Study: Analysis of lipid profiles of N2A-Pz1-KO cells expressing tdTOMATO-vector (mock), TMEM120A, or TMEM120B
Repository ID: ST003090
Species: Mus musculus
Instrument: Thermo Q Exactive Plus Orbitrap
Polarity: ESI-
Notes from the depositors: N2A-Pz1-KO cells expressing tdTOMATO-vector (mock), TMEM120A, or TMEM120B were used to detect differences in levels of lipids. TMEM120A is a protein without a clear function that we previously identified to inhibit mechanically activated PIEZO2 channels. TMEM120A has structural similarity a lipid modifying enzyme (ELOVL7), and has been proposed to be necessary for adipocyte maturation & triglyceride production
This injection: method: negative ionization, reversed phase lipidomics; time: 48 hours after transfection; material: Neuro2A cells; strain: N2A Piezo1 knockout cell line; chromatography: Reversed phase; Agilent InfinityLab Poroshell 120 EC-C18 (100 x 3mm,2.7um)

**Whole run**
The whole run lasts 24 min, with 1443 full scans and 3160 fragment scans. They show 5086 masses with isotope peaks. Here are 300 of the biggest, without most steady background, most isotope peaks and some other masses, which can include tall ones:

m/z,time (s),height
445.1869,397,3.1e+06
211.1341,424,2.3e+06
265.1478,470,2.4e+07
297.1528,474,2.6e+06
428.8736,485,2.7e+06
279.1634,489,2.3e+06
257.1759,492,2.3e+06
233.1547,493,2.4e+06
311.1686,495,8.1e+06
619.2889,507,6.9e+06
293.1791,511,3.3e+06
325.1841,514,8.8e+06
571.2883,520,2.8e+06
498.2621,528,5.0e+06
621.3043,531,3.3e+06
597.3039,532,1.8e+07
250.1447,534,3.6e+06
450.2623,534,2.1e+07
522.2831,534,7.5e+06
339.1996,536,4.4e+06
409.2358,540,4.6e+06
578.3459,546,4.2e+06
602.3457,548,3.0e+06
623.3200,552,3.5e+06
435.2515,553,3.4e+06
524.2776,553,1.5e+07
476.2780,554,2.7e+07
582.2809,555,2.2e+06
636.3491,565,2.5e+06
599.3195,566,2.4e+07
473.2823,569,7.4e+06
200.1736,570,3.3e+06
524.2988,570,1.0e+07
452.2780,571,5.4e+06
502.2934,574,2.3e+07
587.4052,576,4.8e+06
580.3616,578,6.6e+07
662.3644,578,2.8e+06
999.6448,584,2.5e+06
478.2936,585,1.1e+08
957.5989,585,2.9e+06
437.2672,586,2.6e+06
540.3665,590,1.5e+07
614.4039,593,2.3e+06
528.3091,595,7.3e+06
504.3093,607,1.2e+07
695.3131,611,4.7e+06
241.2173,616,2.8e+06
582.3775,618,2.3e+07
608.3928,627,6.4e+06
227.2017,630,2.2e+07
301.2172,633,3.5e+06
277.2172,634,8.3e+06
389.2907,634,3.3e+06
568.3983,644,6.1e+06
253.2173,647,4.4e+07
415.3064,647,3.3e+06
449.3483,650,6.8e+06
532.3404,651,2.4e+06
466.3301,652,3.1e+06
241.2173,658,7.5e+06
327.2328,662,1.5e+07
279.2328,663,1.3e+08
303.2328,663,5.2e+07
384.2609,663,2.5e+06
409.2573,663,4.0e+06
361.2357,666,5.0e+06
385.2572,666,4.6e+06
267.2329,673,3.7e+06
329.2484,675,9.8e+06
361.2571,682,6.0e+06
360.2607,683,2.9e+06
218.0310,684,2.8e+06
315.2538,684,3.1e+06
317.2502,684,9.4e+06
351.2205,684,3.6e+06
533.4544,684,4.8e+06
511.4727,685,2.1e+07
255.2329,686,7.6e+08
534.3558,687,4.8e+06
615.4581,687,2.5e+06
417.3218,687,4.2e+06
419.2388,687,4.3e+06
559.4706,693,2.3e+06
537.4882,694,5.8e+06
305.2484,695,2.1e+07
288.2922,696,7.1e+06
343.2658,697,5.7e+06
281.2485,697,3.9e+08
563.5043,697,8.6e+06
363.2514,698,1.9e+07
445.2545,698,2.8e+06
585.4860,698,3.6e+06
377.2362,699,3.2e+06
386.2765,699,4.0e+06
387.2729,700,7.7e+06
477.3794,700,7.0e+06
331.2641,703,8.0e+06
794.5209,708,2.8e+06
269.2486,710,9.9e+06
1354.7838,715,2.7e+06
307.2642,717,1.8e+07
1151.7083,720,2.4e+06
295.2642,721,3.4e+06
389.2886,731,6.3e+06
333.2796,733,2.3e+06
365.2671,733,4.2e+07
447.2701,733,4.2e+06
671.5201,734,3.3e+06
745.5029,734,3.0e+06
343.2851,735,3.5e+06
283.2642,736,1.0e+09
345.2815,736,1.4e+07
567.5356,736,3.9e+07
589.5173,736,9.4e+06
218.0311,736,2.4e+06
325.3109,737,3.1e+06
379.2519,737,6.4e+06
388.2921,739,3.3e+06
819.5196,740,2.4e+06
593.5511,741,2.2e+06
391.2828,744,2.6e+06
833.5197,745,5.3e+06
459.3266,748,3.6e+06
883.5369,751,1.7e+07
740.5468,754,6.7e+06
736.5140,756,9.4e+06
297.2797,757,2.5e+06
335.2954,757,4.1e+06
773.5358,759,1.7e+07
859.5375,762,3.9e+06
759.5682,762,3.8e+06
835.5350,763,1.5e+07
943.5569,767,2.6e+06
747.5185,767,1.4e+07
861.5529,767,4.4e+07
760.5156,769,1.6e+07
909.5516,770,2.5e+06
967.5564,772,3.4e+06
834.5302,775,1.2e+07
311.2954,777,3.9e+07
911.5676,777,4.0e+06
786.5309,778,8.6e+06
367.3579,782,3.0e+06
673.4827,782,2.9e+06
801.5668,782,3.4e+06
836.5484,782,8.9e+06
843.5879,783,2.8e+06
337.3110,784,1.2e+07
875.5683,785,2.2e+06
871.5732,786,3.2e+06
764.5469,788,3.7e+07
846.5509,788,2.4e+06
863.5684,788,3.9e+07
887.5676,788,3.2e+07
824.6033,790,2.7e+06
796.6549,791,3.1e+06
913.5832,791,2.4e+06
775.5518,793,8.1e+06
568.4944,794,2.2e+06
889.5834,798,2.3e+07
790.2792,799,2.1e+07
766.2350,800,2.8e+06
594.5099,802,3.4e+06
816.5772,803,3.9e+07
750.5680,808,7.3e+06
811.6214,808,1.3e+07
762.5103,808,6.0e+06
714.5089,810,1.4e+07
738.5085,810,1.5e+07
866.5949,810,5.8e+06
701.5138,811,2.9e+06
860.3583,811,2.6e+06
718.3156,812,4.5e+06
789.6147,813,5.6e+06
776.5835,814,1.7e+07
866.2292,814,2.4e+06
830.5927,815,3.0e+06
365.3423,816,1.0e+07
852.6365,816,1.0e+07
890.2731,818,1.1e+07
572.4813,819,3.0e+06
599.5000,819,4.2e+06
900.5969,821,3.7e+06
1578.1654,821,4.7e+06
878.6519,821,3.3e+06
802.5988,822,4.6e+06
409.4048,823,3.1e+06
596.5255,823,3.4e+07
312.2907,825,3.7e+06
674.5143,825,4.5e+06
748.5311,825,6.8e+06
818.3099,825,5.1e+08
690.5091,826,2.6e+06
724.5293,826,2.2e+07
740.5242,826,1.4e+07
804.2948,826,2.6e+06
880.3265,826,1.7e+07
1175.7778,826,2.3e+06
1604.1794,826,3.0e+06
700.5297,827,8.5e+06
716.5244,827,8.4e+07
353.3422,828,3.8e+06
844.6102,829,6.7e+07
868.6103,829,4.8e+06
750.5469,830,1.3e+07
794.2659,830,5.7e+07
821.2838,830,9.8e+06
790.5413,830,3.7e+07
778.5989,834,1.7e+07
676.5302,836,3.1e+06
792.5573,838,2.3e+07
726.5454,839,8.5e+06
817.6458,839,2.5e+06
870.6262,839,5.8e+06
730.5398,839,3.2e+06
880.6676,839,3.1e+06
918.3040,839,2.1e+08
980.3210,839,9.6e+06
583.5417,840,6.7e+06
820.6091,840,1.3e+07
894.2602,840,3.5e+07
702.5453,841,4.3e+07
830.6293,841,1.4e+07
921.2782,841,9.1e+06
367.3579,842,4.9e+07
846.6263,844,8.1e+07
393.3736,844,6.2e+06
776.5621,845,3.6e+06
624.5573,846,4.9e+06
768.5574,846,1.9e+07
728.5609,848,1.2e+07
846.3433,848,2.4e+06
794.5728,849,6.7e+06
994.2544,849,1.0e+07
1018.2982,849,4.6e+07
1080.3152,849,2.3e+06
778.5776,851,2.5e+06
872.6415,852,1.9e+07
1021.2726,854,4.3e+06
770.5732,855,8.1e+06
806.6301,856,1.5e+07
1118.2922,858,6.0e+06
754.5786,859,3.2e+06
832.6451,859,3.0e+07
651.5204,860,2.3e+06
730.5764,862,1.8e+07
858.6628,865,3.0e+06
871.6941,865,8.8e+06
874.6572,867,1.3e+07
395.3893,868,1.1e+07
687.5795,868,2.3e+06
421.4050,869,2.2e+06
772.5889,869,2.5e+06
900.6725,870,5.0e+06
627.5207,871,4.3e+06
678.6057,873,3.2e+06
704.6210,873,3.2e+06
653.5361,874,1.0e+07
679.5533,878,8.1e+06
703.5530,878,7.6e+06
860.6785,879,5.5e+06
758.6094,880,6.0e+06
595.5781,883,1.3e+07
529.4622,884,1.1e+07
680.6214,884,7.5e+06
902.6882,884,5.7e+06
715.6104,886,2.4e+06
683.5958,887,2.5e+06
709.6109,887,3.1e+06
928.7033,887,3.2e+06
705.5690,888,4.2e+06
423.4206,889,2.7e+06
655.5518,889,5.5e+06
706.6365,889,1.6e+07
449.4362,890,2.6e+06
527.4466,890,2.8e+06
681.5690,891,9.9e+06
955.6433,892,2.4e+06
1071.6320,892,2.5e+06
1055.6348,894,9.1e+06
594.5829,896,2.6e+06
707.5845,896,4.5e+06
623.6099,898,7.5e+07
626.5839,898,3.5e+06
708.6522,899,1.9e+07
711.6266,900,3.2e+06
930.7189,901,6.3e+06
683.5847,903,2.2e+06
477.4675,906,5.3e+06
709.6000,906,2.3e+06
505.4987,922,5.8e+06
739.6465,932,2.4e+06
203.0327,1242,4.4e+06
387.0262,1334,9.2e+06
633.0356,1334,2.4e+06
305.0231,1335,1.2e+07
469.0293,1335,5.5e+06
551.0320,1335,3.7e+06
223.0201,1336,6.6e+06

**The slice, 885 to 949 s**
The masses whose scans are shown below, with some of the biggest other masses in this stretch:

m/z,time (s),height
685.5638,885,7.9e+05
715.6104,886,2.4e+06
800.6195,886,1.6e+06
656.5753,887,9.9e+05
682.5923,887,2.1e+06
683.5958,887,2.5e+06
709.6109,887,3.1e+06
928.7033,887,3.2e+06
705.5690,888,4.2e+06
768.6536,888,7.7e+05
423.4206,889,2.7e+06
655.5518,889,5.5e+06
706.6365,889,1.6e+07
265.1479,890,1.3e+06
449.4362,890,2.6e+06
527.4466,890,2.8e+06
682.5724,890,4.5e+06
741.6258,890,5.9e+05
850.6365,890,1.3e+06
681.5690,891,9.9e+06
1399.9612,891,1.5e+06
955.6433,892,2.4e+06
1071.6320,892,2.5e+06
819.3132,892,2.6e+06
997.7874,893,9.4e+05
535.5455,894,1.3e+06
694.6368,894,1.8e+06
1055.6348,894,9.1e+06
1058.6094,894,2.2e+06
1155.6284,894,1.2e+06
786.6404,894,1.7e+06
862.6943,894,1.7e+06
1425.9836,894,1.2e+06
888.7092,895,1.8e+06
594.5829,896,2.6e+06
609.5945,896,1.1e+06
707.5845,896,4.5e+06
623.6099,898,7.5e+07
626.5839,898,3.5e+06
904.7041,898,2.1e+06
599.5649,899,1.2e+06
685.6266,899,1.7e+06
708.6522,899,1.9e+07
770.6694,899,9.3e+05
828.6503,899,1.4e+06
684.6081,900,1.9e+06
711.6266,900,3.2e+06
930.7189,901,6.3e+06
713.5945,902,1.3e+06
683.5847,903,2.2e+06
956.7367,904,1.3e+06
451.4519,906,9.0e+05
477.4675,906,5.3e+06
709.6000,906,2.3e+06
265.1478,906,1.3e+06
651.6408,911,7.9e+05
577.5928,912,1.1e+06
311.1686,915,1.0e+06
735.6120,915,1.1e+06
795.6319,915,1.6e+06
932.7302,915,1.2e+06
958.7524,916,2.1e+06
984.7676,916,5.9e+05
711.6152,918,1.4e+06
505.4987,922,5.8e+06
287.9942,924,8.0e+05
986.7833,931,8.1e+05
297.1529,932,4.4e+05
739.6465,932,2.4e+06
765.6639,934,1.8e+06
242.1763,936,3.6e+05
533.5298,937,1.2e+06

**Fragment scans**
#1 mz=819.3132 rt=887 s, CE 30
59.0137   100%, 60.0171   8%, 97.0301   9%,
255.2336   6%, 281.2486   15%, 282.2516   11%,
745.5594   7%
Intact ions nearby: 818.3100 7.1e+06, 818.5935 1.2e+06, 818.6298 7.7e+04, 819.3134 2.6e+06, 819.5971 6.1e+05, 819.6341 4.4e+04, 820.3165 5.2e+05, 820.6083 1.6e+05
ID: By mass alone: 97.0301 C5H5O2-, 59.0137 C2H3O2-.

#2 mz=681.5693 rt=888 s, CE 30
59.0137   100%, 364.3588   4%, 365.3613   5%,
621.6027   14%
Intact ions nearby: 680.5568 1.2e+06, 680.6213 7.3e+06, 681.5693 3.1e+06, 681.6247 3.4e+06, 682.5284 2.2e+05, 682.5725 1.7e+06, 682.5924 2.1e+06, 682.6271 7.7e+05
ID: Tentative composition C41H77O7-. A better scan would help confirm this. Confidence 0.86. The spectrum may be mixed.
Fragment ions: 59.0137: C2H3O2-

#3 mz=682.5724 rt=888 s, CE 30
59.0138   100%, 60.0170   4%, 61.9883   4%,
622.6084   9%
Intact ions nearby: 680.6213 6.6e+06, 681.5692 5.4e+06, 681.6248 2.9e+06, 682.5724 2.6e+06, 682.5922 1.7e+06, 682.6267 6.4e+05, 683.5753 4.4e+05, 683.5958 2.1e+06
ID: Tentative composition C41H77O7-. What was isolated is the M+1 isotope of that ion. Confidence 0.85.

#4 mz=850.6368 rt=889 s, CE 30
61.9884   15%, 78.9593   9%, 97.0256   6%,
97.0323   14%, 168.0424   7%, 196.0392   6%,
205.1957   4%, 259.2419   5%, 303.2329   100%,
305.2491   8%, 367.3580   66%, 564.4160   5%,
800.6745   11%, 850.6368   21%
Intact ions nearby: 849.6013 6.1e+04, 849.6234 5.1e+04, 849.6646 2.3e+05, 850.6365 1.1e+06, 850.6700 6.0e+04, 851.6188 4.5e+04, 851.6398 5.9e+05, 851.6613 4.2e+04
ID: Level 3: PE 20:4_24:0 | C49H90NO8P | [M-H]-.
Fragment ions: 78.9593: O3P-; 168.0424: C4H11NO4P-; 205.1957: C15H25-; 259.2419: C19H31-; 303.2329: C20H31O2-; 305.2491: C20H33O2-; 367.3580: C24H47O2-; 850.6368: C49H89NO8P- (precursor)

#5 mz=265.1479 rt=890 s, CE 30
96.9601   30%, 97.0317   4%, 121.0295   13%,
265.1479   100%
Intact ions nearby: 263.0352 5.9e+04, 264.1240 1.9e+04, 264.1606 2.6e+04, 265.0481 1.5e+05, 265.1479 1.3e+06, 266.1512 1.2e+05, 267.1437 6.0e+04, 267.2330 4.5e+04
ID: [M-H]- of C12H26O4S; probably Dodecyl sulfate, CCCCCCCCCCCCOS(=O)(=O)O or a near isomer. Confidence 0.73. Class: Organic sulfuric acids and derivatives.
Fragment ions: 96.9601: HO4S- loss of C12H24; 265.1479: C12H25O4S- (precursor)

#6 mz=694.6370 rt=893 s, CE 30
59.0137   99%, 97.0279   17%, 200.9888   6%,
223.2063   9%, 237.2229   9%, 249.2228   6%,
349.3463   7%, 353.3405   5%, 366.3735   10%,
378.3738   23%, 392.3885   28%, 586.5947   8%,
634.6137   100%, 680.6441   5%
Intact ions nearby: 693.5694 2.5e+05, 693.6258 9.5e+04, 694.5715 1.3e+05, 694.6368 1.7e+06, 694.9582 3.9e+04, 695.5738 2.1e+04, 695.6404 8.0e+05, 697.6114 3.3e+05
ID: The ion is C43H84NO5-. Confidence 1.00.
Fragment ions: 59.0137: C2H3O2-; 223.2063: C15H27O-; 237.2229: C16H29O-; 249.2228: C17H29O-; 349.3463: C24H45O-; 353.3405: C23H45O2-; 366.3735: C24H48NO-; 378.3738: C25H48NO-; 392.3885: C26H50NO-; 586.5947: C40H76NO- loss of C3H8O4; 634.6137: C41H80NO3- loss of C2H4O2

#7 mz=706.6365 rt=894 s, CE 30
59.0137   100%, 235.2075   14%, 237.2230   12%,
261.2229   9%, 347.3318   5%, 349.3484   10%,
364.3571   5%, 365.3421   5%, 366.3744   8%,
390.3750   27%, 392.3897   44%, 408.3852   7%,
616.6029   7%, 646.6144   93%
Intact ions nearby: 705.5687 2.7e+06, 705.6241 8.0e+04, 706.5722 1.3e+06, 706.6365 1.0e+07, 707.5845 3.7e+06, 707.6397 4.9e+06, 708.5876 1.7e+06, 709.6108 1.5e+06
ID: The ion is C44H84NO5-. Confidence 0.99. Class: Sphingolipids.
Fragment ions: 59.0137: C2H3O2-; 235.2075: C16H27O-; 237.2230: C16H29O-; 261.2229: C18H29O-; 347.3318: C24H43O-; 349.3484: C24H45O-; 364.3571: C24H46NO-; 365.3421: C24H45O2-; 366.3744: C24H48NO-; 390.3750: C26H48NO-; 392.3897: C26H50NO-; 408.3852: C26H50NO2-; 616.6029: C41H78NO2- loss of C3H6O3; 646.6144: C42H80NO3- loss of C2H4O2

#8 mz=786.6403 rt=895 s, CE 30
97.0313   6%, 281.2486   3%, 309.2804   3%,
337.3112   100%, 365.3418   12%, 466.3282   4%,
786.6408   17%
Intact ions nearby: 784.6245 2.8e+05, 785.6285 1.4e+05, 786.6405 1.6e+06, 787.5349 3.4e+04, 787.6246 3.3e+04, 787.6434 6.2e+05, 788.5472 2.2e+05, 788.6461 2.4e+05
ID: C45H89NO7P-; most likely C45H90NO7P as [M-H]-. No structure assigned. Confidence 0.93. Class: Glycerophospholipids.
Fragment ions: 337.3112: C22H41O2-; 365.3418: C24H45O2-; 466.3282: C23H49NO6P-; 786.6408: C45H89NO7P- (precursor)

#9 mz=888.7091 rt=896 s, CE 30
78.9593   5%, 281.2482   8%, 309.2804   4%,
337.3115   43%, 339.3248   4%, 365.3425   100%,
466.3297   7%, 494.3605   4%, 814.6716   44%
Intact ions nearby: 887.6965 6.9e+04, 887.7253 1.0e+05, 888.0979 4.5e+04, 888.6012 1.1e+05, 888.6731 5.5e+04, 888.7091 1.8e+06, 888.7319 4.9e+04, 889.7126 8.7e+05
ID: The ion is C50H99NO9P-. Confidence 0.98. Class: Glycerophospholipids.
Fragment ions: 78.9593: O3P-; 281.2482: C18H33O2-; 309.2804: C20H37O2-; 337.3115: C22H41O2-; 339.3248: C22H43O2-; 365.3425: C24H45O2-

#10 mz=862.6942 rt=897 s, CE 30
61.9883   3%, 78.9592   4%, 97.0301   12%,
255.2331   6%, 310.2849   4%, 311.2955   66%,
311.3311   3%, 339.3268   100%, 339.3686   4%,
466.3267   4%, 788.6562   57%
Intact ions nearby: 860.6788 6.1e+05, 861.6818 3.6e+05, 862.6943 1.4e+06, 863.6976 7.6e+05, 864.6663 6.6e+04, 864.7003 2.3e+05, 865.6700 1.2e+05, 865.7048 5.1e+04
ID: C48H97NO9P-; most likely C46H94NO7P as [M+CH3COO]-. No structure assigned. Confidence 0.94. Class: Glycerophospholipids.
Fragment ions: 97.0301: C5H5O2-; 255.2331: C16H31O2-; 311.2955: C20H39O2-; 339.3268: C22H43O2-

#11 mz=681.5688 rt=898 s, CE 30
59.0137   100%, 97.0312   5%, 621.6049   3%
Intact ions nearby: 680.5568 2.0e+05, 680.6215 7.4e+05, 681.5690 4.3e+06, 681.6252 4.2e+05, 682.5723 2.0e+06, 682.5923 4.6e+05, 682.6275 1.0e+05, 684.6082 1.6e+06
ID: Tentative composition C41H77O7-. Confidence 0.88.
Fragment ions: 59.0137: C2H3O2-

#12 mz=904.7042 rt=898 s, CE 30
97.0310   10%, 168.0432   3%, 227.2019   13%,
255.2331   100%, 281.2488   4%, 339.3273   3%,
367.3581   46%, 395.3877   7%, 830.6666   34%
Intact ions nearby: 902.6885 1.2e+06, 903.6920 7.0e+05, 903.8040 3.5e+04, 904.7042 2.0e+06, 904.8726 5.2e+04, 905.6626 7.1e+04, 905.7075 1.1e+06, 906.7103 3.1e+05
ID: Fragments are those of a phosphatidylcholine. Mass fits PC 16:0_24:0, C48H96NO8P, as [M+CH3COO]-.
Fragment ions: 227.2019: C14H27O2-; 255.2331: C16H31O2-; 367.3581: C24H47O2-; 395.3877: C26H51O2-

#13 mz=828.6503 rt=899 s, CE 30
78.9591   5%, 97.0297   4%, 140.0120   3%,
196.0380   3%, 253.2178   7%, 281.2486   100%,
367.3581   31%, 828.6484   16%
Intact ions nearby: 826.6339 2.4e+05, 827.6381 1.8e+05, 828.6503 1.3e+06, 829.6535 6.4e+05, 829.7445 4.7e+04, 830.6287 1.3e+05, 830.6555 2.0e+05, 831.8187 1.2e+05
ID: phosphatidylethanolamine; PE 18:1_24:0; C47H92NO8P; [M-H]-.
Fragment ions: 78.9591: O3P-; 97.0297: C5H5O2-; 253.2178: C16H29O2-; 281.2486: C18H33O2-; 367.3581: C24H47O2-; 828.6484: C47H91NO8P- (precursor)

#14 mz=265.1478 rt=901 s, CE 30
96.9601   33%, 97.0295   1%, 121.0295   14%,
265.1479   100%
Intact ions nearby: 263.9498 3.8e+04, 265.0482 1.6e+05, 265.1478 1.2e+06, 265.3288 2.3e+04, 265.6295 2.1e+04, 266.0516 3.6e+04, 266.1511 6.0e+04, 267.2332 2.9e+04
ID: [M-H]- of C12H26O4S; probably Dodecyl sulfate, CCCCCCCCCCCCOS(=O)(=O)O or a near isomer. Confidence 0.74. Class: Organic sulfuric acids and derivatives.
Fragment ions: 96.9601: HO4S- loss of C12H24; 265.1479: C12H25O4S- (precursor)

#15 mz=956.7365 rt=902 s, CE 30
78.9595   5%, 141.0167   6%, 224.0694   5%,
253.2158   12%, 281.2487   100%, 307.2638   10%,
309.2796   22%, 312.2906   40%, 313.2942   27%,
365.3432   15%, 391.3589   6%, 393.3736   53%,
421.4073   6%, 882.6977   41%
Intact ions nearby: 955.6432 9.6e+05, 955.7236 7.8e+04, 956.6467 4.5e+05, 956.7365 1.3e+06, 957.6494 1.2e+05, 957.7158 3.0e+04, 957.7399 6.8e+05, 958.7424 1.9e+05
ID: PC 18:1_26:1, C52H100NO8P, [M+CH3COO]-; phosphatidylcholine by its class-specific fragments.
Fragment ions: 78.9595: O3P-; 224.0694: C7H15NO5P-; 253.2158: C16H29O2-; 281.2487: C18H33O2-; 307.2638: C20H35O2-; 309.2796: C20H37O2-; 312.2906: C19H38NO2-; 365.3432: C24H45O2-; 391.3589: C26H47O2-; 393.3736: C26H49O2-; 421.4073: C28H53O2-

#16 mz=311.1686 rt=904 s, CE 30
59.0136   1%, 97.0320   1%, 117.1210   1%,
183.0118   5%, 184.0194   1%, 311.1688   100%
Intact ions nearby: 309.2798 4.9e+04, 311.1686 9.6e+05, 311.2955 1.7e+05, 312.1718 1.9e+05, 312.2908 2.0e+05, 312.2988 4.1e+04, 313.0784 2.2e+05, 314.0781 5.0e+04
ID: Tentative composition C17H27O3S-. Confidence 0.64.
Possible structures for C17H28O3S [M-H]- (probability): 4-undecan-3-ylbenzenesulfonic acid, CCCCCCCCC(CC)c1ccc(S(=O)(=O)O)cc1 (0.23); 4-undecylbenzenesulfonic acid, CCCCCCCCCCCc1ccc(S(=O)(=O)O)cc1 (0.09); C11-LAS, CCCCCCC(CCCC)c1ccc(S(=O)(=O)O)cc1 (0.05); 4-undecan-2-ylbenzenesulfonic acid, CCCCCCCCCC(C)c1ccc(S(=O)(=O)O)cc1 (0.03); something else (0.60)
Fragment ions: 59.0136: C2H3O2-; 183.0118: C8H7O3S- loss of C9H20; 184.0194: C8H8O3S-•; 311.1688: C17H27O3S- (precursor)

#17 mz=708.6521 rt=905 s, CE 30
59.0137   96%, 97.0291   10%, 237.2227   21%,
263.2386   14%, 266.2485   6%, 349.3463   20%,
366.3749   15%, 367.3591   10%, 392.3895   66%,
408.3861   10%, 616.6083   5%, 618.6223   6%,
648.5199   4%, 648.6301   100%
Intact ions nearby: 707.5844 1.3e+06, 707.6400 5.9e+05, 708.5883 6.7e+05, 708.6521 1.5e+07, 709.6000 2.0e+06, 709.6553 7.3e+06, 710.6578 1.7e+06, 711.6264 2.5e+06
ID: C44H86NO5-; most likely C42H83NO3 as [M+CH3COO]-. No structure assigned. Confidence 0.99. Class: Sphingolipids.
Fragment ions: 59.0137: C2H3O2-; 97.0291: C5H5O2-; 237.2227: C16H29O-; 263.2386: C18H31O-; 266.2485: C17H32NO-; 349.3463: C24H45O-; 366.3749: C24H48NO-; 367.3591: C24H47O2-; 392.3895: C26H50NO-; 408.3861: C26H50NO2-; 616.6083: C41H78NO2- loss of C3H8O3; 618.6223: C41H80NO2- loss of C3H6O3; 648.6301: C42H82NO3- loss of C2H4O2

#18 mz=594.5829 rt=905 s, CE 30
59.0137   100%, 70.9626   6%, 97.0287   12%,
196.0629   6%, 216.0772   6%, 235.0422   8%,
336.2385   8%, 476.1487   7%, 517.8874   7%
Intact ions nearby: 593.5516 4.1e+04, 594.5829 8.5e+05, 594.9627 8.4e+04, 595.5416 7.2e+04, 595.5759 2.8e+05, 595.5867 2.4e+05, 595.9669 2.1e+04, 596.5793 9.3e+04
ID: Tentative composition C38H76NO3-. Confidence 0.50.
Fragment ions: 59.0137: C2H3O2-; 97.0287: C5H5O2-

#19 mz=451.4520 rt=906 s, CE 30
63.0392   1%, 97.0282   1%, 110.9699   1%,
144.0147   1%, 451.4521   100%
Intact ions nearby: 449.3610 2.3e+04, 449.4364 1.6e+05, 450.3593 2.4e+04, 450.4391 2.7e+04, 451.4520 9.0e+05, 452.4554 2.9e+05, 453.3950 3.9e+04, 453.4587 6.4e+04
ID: Tentative composition C30H59O2-.

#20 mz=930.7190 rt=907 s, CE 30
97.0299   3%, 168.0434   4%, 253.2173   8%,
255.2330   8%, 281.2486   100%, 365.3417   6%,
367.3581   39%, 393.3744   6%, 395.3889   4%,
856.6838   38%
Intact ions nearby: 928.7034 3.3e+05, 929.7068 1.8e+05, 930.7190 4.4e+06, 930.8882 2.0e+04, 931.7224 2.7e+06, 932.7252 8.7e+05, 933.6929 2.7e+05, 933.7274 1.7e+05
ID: Fragments are those of a phosphatidylcholine. Mass fits PC 18:1_24:0, C50H98NO8P, as [M+CH3COO]-.
Fragment ions: 253.2173: C16H29O2-; 255.2330: C16H31O2-; 281.2486: C18H33O2-; 365.3417: C24H45O2-; 367.3581: C24H47O2-; 393.3744: C26H49O2-

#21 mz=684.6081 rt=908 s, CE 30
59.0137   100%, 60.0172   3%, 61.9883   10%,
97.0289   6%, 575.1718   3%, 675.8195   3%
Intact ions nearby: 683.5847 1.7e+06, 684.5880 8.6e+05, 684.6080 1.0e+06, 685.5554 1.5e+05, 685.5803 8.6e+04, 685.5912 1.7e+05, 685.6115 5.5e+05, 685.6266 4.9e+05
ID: Elutes with scan 17, and together they fit one molecule, C42H83NO3, as [M+CH3COO]- there and [M+Cl]- here. Going by this scan only: By mass alone: 59.0137 C2H3O2-. Tentative formulas, best first: C41H83NO4P-, score 0.24.

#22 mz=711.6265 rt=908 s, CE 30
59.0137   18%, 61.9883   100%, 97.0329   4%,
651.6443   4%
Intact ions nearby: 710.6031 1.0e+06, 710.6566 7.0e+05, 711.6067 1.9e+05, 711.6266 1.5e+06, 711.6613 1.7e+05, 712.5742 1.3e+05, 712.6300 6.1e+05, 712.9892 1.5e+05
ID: Appears at about the same time as scan 17, and the two masses fit one molecule, C42H83NO3, as [M+CH3COO]- there and [M+NO3]- here. Going by this scan only: By mass alone: 59.0137 C2H3O2-. Tentative formulas, best first: C42H83N2O6-, score 0.39.

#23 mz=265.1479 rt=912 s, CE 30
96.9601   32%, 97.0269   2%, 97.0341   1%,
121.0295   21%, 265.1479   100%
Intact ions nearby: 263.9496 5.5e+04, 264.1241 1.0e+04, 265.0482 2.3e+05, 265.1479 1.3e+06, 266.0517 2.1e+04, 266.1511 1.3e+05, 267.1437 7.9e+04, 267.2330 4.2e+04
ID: [M-H]- of C12H26O4S; probably Dodecyl sulfate, CCCCCCCCCCCCOS(=O)(=O)O or a near isomer. Confidence 0.73. Class: Organic sulfuric acids and derivatives.
Fragment ions: 96.9601: HO4S- loss of C12H24; 265.1479: C12H25O4S- (precursor)

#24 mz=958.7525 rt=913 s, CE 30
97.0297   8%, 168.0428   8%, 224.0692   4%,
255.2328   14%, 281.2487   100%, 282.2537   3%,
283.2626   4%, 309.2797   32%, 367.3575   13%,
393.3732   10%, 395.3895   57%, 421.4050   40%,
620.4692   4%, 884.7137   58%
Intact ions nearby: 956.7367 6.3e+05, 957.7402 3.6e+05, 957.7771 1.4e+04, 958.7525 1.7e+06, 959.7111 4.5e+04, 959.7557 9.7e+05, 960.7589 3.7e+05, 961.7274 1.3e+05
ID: Fragments are those of a phosphatidylcholine. Mass fits PC 18:1_26:0, C52H102NO8P, as [M+CH3COO]-.
Fragment ions: 97.0297: C5H5O2-; 168.0428: C4H11NO4P-; 224.0692: C7H15NO5P-; 255.2328: C16H31O2-; 281.2487: C18H33O2-; 309.2797: C20H37O2-; 367.3575: C24H47O2-; 393.3732: C26H49O2-; 395.3895: C26H51O2-; 421.4050: C28H53O2-

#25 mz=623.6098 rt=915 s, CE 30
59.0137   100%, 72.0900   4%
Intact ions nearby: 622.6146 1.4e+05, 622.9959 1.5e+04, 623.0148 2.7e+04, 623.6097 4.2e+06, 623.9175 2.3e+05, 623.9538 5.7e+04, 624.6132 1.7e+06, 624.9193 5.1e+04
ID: By mass alone: 59.0137 C2H3O2-. Tentative formulas, best first: C39H79N2O3-, score 0.20.

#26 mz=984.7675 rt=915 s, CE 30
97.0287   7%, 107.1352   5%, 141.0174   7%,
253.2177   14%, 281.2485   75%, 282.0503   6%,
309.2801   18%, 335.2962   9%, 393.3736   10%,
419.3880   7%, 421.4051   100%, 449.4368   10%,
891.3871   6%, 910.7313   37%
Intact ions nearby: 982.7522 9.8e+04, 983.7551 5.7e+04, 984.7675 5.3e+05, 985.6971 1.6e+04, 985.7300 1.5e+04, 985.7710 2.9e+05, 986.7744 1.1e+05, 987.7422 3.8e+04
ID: C56H107NO10P-; most likely C54H104NO8P as [M+CH3COO]-. No structure assigned. Confidence 0.77.
Fragment ions: 97.0287: C5H5O2-; 253.2177: C16H29O2-; 281.2485: C18H33O2-; 309.2801: C20H37O2-; 335.2962: C22H39O2-; 393.3736: C26H49O2-; 419.3880: C28H51O2-; 421.4051: C28H53O2-; 449.4368: C30H57O2-

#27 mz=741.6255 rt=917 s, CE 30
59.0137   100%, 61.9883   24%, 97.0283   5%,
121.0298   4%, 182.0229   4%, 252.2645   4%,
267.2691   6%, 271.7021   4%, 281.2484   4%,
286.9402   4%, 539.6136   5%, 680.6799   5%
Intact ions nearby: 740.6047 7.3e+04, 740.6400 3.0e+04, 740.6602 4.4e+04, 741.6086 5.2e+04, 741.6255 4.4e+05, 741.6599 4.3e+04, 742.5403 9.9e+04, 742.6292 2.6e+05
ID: Tentative composition C44H85O8-. Confidence 0.67.
Fragment ions: 59.0137: C2H3O2-; 97.0283: C5H5O2-; 121.0298: C7H5O2-; 267.2691: C18H35O-; 281.2484: C18H33O2-

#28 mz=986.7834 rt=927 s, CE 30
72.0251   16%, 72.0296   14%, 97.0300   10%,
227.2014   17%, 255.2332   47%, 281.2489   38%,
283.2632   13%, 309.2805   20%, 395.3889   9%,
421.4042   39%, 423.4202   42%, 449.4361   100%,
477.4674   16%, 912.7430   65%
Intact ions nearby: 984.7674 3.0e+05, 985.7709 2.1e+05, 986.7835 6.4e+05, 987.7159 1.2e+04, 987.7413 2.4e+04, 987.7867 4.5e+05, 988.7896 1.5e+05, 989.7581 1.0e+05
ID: Fragments are those of a phosphatidylcholine. Mass fits PC 20:1_26:0, C54H106NO8P, as [M+CH3COO]-.
Fragment ions: 97.0300: C5H5O2-; 227.2014: C14H27O2-; 255.2332: C16H31O2-; 281.2489: C18H33O2-; 283.2632: C18H35O2-; 309.2805: C20H37O2-; 395.3889: C26H51O2-; 421.4042: C28H53O2-; 423.4202: C28H55O2-; 449.4361: C30H57O2-; 477.4674: C32H61O2-; 912.7430: C53H103NO8P- loss of C3H6O2

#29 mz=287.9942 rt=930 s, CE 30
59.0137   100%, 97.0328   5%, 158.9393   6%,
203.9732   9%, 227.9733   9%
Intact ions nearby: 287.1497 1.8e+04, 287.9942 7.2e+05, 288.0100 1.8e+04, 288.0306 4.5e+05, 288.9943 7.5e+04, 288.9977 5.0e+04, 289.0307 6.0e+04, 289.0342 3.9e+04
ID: By mass alone: 59.0137 C2H3O2-. Tentative formulas, best first: C6H11NO8PS-, score 0.14.

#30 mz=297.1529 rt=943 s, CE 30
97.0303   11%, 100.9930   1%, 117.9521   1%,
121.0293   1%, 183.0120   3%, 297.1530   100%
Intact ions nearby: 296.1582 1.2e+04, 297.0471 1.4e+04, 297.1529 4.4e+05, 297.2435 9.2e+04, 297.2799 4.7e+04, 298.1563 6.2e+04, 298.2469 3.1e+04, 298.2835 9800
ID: Tentative formulas, best first: C16H25O3S-, score 0.61. If right, neutral C16H26O3S, [M-H]-. Under C16H25O3S-: assigned product ions: 183.0120 C8H7O3S-, 121.0293 C7H5O2-, 97.0303 C5H5O2-.

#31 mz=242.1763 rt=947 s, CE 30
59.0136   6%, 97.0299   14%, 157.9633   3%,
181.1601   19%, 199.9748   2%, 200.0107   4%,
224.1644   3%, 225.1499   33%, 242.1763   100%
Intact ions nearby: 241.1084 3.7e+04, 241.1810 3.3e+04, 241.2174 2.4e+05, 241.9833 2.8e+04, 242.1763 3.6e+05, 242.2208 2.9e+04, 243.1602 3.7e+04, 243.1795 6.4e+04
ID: C13H24NO3-; most likely C13H25NO3 as [M-H]-. No structure assigned. Confidence 0.96. Class: Fatty Acyls.
Possible structures for C13H25NO3 [M-H]- (probability): 13-amino-13-oxotridecanoic acid, NC(=O)CCCCCCCCCCCC(=O)O (in silico) (0.17); something else (0.83)
Fragment ions: 59.0136: C2H3O2- loss of C11H21NO; 97.0299: C5H5O2- loss of C8H19NO; 181.1601: C12H21O- loss of CH3NO2; 224.1644: C13H22NO2- loss of H2O; 225.1499: C13H21O3- loss of NH3; 242.1763: C13H24NO3- (precursor)

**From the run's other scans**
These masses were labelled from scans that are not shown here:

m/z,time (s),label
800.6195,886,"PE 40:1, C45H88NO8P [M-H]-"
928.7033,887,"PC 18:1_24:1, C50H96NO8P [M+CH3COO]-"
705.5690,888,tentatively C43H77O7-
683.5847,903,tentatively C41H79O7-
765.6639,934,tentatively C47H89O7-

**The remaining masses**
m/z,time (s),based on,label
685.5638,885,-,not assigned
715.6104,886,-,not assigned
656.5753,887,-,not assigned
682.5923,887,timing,probably [M+Cl]- of the molecule that gives 706.6365 (C42H81NO3)
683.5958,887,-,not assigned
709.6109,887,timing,probably [M+NO3]- of the molecule that gives 706.6365 (C42H81NO3)
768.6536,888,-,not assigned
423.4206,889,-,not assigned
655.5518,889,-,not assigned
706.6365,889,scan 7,"C44H84NO5-, which with 682.5923 and 709.6109 fits [M+CH3COO]- of C42H81NO3"
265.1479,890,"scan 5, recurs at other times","likely Dodecyl sulfate or an isomer, C12H26O4S [M-H]-, usually a lab contaminant (perhaps background, or a peak's tail)"
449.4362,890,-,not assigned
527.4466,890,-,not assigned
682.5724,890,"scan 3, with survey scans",probably an isotope peak of 681.5690
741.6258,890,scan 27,tentatively C44H85O8-
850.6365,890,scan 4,"PE 20:4_24:0, C49H90NO8P [M-H]-"
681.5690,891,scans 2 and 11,tentatively C41H77O7- (the spectrum may be mixed)
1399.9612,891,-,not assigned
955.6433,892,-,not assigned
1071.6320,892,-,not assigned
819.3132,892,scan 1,not assigned
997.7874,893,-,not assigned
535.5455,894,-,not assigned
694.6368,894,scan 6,C43H84NO5-
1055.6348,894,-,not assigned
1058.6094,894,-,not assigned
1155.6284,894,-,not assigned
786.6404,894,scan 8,probably C45H90NO7P [M-H]-
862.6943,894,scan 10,probably C46H94NO7P [M+CH3COO]-
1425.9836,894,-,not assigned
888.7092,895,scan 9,C50H99NO9P-
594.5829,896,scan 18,tentatively C38H76NO3-
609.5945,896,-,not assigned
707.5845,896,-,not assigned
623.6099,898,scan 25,not assigned
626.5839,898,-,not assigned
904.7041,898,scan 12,"PC 16:0_24:0, C48H96NO8P [M+CH3COO]-"
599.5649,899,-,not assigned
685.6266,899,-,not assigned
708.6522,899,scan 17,probably C42H83NO3 [M+CH3COO]-
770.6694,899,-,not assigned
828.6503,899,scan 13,"PE 18:1_24:0, C47H92NO8P [M-H]-"
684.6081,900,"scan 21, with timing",probably [M+Cl]- of the molecule that gives 708.6522 (C42H83NO3)
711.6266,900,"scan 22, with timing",probably [M+NO3]- of the molecule that gives 708.6522 (C42H83NO3)
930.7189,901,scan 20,"PC 18:1_24:0, C50H98NO8P [M+CH3COO]-"
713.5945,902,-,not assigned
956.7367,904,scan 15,"PC 18:1_26:1, C52H100NO8P [M+CH3COO]-"
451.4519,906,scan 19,tentatively C30H59O2-
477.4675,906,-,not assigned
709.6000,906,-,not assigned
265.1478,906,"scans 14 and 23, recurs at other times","likely Dodecyl sulfate or an isomer, C12H26O4S [M-H]-, usually a lab contaminant (perhaps background, or a peak's tail)"
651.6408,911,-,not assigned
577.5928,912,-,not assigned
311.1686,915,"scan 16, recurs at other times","tentatively C17H27O3S- (perhaps background, or a peak's tail)"
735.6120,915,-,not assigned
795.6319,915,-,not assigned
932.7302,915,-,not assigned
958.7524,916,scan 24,"PC 18:1_26:0, C52H102NO8P [M+CH3COO]-"
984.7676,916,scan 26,probably C54H104NO8P [M+CH3COO]-
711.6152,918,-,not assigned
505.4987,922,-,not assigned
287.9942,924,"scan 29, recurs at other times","not assigned (perhaps background, or a peak's tail)"
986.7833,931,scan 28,"PC 20:1_26:0, C54H106NO8P [M+CH3COO]-"
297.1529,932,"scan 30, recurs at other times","not assigned (perhaps background, or a peak's tail)"
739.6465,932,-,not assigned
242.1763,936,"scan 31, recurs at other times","probably C13H25NO3 [M-H]- (perhaps background, or a peak's tail)"
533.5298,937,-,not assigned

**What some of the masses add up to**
- At 889 s, 3 masses probably come from one molecule, C42H81NO3: 706.6365 [M+CH3COO]-, 682.5923 [M+Cl]- and 709.6109 [M+NO3]-.
- At 899 s, 3 masses probably come from one molecule, C42H83NO3: 708.6522 [M+CH3COO]-, 684.6081 [M+Cl]- and 711.6266 [M+NO3]-.